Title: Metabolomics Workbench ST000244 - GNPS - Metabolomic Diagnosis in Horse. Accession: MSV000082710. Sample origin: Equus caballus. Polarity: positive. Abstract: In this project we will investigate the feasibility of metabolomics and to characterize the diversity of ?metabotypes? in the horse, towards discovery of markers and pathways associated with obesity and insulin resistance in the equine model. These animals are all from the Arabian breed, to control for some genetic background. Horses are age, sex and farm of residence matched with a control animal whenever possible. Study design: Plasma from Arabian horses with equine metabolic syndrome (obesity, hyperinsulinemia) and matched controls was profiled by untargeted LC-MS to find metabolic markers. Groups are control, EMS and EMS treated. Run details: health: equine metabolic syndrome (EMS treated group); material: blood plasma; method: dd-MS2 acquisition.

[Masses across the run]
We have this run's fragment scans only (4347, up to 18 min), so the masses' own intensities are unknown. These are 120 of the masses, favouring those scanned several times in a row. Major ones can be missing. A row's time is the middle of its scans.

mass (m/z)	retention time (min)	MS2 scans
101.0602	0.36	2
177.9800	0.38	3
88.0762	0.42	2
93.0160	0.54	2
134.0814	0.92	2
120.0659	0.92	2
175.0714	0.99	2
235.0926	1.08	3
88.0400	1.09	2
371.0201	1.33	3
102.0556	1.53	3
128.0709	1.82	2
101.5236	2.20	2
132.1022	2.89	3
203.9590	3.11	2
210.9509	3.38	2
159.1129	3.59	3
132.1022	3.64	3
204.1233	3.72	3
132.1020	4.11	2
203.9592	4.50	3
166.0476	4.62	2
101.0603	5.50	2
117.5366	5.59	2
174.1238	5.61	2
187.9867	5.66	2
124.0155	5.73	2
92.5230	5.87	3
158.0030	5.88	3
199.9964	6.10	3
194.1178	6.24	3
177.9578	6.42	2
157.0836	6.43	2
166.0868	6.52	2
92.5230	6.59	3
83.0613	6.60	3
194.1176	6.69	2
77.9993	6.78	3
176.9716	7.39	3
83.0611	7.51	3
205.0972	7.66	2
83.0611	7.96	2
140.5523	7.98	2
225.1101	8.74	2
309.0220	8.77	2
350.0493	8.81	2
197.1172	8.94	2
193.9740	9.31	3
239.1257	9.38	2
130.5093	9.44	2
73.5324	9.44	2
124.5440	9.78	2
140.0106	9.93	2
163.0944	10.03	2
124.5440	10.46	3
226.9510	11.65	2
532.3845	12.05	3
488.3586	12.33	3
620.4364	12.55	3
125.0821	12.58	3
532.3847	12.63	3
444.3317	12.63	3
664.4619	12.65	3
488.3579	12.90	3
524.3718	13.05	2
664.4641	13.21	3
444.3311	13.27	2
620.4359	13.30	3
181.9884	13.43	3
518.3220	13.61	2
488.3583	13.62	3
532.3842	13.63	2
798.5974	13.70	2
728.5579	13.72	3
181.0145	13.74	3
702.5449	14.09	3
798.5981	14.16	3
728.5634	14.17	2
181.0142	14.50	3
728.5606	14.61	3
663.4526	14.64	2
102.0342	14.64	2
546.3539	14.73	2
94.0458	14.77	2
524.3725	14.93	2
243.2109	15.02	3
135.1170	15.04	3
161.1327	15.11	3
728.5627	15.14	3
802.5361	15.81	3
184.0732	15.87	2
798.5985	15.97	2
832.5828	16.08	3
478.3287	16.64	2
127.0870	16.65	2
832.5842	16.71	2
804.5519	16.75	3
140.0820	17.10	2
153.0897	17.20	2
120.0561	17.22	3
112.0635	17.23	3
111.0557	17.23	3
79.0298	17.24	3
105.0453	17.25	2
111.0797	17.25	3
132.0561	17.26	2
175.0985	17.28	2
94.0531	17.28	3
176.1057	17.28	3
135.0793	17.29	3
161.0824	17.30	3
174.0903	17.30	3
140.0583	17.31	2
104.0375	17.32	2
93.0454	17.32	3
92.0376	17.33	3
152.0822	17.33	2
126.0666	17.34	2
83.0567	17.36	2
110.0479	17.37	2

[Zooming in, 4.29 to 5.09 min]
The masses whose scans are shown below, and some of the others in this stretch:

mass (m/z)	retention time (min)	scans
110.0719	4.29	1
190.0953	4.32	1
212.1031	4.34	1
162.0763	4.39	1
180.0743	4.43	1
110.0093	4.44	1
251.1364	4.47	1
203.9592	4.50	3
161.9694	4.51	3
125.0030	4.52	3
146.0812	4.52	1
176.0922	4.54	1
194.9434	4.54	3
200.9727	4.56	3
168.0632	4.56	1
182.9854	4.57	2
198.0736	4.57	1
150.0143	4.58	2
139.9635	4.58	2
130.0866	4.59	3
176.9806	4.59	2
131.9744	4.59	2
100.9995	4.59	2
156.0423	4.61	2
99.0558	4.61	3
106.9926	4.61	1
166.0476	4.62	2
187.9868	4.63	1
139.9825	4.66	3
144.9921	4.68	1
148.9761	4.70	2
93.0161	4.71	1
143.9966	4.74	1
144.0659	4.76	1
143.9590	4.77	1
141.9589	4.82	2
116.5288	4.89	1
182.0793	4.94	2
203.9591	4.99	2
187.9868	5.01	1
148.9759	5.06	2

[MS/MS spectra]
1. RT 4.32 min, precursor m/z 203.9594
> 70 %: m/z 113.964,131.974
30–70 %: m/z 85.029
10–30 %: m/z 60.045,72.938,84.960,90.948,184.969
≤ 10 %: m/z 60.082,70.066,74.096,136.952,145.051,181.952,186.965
Reads as inorganic or metal-containing ion. Confidence 0.80.

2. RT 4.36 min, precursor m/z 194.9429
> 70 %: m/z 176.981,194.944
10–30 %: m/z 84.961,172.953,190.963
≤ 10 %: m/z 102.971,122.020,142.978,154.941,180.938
Reads as inorganic or metal-containing ion. Confidence 0.80.

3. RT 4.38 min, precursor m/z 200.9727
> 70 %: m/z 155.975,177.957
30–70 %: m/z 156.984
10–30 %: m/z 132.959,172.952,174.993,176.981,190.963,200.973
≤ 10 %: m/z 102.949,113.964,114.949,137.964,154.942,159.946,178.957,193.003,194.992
Reads as inorganic or metal-containing ion. Confidence 0.80.

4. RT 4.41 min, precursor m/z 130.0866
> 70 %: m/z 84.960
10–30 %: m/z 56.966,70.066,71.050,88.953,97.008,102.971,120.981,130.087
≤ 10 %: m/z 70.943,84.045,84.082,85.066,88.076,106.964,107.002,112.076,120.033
Best ion formula, uncertain: C6H12NO2+. The call may need more than this one scan. Some main peaks are unassigned, so the spectrum may be mixed.

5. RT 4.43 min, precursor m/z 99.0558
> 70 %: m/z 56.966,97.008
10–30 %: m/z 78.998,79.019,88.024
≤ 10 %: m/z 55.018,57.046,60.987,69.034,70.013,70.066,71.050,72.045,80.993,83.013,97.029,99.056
Best ion formula, uncertain: C4H7N2O+. The call may need more than this one scan. Some main peaks are unassigned, so the spectrum may be mixed.

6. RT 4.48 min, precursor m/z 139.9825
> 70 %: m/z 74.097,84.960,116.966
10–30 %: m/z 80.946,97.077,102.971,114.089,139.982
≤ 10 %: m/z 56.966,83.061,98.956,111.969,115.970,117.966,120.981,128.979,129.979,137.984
Reads as inorganic or metal-containing ion. Confidence 0.80.

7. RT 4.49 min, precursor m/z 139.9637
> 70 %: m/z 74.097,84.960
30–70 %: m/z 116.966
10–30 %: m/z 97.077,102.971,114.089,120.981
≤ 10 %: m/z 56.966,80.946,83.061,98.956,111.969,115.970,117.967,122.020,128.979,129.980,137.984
Reads as inorganic or metal-containing ion. Confidence 0.80.

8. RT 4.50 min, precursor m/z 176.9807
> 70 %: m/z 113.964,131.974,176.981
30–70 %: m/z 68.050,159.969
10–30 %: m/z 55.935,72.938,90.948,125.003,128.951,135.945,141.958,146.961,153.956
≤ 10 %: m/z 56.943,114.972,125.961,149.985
Reads as inorganic or metal-containing ion. Confidence 0.80.

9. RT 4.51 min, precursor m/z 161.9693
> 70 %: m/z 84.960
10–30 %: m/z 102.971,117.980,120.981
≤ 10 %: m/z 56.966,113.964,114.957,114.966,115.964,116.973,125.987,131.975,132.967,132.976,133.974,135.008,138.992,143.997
Reads as inorganic or metal-containing ion. Confidence 0.80.

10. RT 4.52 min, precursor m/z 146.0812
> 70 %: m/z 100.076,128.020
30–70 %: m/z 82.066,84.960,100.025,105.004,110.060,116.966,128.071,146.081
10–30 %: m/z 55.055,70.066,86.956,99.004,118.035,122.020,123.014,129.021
Ion C6H12NO3+, likely [M+H]+ of C6H11NO3; structure open. Some main peaks are unassigned, so the spectrum may be mixed.

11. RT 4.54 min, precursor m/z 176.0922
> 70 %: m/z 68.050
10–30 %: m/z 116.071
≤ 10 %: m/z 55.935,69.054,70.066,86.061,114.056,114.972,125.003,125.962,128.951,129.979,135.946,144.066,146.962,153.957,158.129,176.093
Ion C7H14NO4+, likely [M+H]+ of C7H13NO4; structure open. Confidence 0.84.
Chance of each structure for C7H13NO4 [M+H]+: 46% 4-(methoxymethoxy)pyrrolidine-2-carboxylic acid, COCOC1CNC(C(=O)O)C1; 54% none of these
Peak formulas, by exact mass: 176.093 = C7H14NO4+ precursor; 144.066 = C6H10NO3+ (loss of CH4O); 116.071 = C5H10NO2+ (loss of C2H4O2); 114.056 = C5H8NO2+ (loss of C2H6O2); 86.061 = C4H8NO+ (loss of C3H6O3); 70.066 = C4H8N+ (loss of C3H6O4); 68.050 = C4H6N+ (loss of C3H8O4)

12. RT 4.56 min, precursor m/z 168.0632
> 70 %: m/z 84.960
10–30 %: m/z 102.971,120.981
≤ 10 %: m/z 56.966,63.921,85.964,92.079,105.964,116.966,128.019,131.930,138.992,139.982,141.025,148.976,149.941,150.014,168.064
Composition C6H11NNaO3+; not identified further. Another ion of the same compound would help confirm this. Some main peaks are unassigned, so the spectrum may be mixed.

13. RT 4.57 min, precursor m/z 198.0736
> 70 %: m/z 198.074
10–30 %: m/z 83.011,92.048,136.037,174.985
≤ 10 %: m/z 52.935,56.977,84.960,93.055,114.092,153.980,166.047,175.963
Appears at about the same time as scan 11, and the two masses fit one molecule, C7H13NO4, as [M+H]+ there and [M+Na]+ here. That would make the ion C7H13NNaO4+.
Peak formulas, by exact mass: 198.074 = C7H13NNaO4+ precursor; 166.047 = C6H9NNaO3+ (loss of CH4O); 136.037 = C5H7NNaO2+ (loss of C2H6O2); 114.092 = C6H12NO+ (loss of CHNaO3); 93.055 = C3H9O3+ (loss of C4H4NNaO); 92.048 = C4H7NNa+ (loss of C3H6O4); 83.011 = C2H4NaO2+ (loss of C5H9NO2)

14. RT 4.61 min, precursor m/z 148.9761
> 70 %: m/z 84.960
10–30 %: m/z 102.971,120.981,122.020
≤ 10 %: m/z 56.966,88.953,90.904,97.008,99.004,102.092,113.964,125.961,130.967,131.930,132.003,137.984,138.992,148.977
Reads as inorganic or metal-containing ion. Confidence 0.80.

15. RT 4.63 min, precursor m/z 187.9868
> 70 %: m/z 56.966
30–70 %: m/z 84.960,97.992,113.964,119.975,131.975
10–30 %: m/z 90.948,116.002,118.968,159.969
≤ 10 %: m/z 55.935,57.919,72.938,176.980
Reads as inorganic or metal-containing ion. Confidence 0.80.

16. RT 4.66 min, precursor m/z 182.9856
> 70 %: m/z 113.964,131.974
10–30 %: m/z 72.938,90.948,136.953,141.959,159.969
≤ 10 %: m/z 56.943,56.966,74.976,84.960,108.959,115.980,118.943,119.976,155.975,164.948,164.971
Reads as inorganic or metal-containing ion. Confidence 0.80.

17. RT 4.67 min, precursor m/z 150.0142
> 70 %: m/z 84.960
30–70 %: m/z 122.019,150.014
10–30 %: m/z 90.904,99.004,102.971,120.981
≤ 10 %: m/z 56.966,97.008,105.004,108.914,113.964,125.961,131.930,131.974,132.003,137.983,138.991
Reads as inorganic or metal-containing ion. Confidence 0.80.

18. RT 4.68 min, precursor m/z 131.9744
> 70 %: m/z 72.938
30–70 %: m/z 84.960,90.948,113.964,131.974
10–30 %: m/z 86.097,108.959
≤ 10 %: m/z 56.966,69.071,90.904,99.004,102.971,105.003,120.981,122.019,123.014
Reads as inorganic or metal-containing ion. Confidence 0.80.

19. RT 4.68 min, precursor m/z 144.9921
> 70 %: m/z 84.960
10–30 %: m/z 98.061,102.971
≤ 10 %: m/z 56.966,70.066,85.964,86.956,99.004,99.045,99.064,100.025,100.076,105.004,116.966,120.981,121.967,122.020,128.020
Reads as inorganic or metal-containing ion. Confidence 0.80.

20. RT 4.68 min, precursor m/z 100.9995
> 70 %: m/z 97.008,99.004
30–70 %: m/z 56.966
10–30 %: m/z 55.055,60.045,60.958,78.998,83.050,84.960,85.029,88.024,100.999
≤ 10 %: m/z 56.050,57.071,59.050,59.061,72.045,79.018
No formula scored well. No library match.

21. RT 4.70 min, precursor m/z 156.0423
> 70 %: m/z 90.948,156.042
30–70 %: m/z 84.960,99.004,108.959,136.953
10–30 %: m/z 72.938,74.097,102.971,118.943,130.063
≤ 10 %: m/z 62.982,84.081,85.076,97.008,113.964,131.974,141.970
Composition C5H11KNO2+; not identified further. Another ion of the same compound would help confirm this. Some main peaks are unassigned, so the spectrum may be mixed.

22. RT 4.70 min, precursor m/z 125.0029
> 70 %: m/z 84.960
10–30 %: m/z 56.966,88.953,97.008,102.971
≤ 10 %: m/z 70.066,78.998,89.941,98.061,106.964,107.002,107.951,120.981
Reads as inorganic or metal-containing ion. Confidence 0.80.

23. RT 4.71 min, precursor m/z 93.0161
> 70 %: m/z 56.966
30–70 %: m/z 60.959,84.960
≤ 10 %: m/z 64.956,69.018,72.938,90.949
Reads as inorganic or metal-containing ion. Confidence 0.80.

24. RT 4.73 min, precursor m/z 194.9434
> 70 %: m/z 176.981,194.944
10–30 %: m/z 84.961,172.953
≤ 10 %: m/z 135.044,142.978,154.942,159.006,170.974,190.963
Reads as inorganic or metal-containing ion. Confidence 0.80.

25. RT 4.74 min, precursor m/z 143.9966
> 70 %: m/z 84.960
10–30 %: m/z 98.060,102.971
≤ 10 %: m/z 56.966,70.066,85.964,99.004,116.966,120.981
Reads as calcium adduct ion (CaC4H5N2Na+). Confidence 0.80.

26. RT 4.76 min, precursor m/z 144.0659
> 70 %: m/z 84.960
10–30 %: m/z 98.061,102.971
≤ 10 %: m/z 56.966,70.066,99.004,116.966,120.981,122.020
Composition C6H10NO3+; not identified further. Some main peaks are unassigned, so the spectrum may be mixed.

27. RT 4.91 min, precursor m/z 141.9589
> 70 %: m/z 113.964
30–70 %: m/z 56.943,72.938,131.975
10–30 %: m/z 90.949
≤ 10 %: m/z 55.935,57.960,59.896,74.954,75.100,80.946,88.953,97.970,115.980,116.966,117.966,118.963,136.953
Reads as inorganic or metal-containing ion. Confidence 0.80.

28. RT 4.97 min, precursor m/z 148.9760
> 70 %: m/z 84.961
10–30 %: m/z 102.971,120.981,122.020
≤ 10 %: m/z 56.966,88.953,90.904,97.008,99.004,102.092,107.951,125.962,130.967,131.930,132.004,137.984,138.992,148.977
Reads as inorganic or metal-containing ion. Confidence 0.80.

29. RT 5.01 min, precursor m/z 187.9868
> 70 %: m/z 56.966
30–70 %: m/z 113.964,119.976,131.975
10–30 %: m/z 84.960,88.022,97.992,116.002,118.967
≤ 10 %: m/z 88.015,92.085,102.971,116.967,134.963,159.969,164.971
Reads as inorganic or metal-containing ion. Confidence 0.80.

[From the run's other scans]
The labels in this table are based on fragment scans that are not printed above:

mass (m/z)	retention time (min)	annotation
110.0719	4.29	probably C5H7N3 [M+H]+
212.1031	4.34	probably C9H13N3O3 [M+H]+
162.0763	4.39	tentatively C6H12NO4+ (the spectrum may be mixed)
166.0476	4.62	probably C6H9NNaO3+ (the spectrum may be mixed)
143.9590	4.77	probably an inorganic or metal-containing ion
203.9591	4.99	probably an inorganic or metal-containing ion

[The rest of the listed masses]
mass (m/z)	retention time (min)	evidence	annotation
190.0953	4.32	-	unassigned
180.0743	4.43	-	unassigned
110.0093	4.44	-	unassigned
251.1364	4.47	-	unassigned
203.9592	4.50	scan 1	probably an inorganic or metal-containing ion
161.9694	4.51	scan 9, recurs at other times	probably an inorganic or metal-containing ion (perhaps background, or a peak's tail)
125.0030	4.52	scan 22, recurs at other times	probably an inorganic or metal-containing ion (perhaps background, or a peak's tail)
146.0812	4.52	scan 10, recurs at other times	probably C6H11NO3 [M+H]+ (the spectrum may be mixed) (perhaps background, or a peak's tail)
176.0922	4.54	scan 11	probably C7H13NO4 [M+H]+
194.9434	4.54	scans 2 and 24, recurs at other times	probably an inorganic or metal-containing ion (perhaps background, or a peak's tail)
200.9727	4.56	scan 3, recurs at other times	probably an inorganic or metal-containing ion (perhaps background, or a peak's tail)
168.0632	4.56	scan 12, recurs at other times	probably C6H11NNaO3+ (the spectrum may be mixed) (perhaps background, or a peak's tail)
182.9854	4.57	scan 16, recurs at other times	probably an inorganic or metal-containing ion (perhaps background, or a peak's tail)
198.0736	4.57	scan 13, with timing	probably [M+Na]+ of the molecule that gives 176.0922 (C7H13NO4)
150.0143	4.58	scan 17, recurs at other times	probably an inorganic or metal-containing ion (perhaps background, or a peak's tail)
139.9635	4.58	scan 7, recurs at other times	probably an inorganic or metal-containing ion (perhaps background, or a peak's tail)
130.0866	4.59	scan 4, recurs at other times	tentatively C6H12NO2+ (the spectrum may be mixed) (perhaps background, or a peak's tail)
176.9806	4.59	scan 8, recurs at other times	probably an inorganic or metal-containing ion (perhaps background, or a peak's tail)
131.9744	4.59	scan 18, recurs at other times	probably an inorganic or metal-containing ion (perhaps background, or a peak's tail)
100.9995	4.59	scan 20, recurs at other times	unassigned (perhaps background, or a peak's tail)
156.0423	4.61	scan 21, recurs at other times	probably C5H11KNO2+ (the spectrum may be mixed) (perhaps background, or a peak's tail)
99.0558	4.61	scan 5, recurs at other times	tentatively C4H7N2O+ (the spectrum may be mixed) (perhaps background, or a peak's tail)
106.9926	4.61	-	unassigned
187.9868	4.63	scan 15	probably an inorganic or metal-containing ion
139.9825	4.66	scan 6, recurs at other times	probably an inorganic or metal-containing ion (perhaps background, or a peak's tail)
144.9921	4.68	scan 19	probably an inorganic or metal-containing ion
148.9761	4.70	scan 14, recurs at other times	probably an inorganic or metal-containing ion (perhaps background, or a peak's tail)
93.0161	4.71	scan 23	probably an inorganic or metal-containing ion
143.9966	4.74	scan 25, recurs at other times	probably a calcium adduct ion (perhaps background, or a peak's tail)
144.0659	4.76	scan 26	probably C6H10NO3+ (the spectrum may be mixed)
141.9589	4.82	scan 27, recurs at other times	probably an inorganic or metal-containing ion (perhaps background, or a peak's tail)
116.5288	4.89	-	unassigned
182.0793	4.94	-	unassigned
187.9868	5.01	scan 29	probably an inorganic or metal-containing ion
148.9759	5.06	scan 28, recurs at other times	probably an inorganic or metal-containing ion (perhaps background, or a peak's tail)

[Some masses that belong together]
- At 4.54 min, 2 masses probably come from one molecule, C7H13NO4: 176.0922 [M+H]+ and 198.0736 [M+Na]+.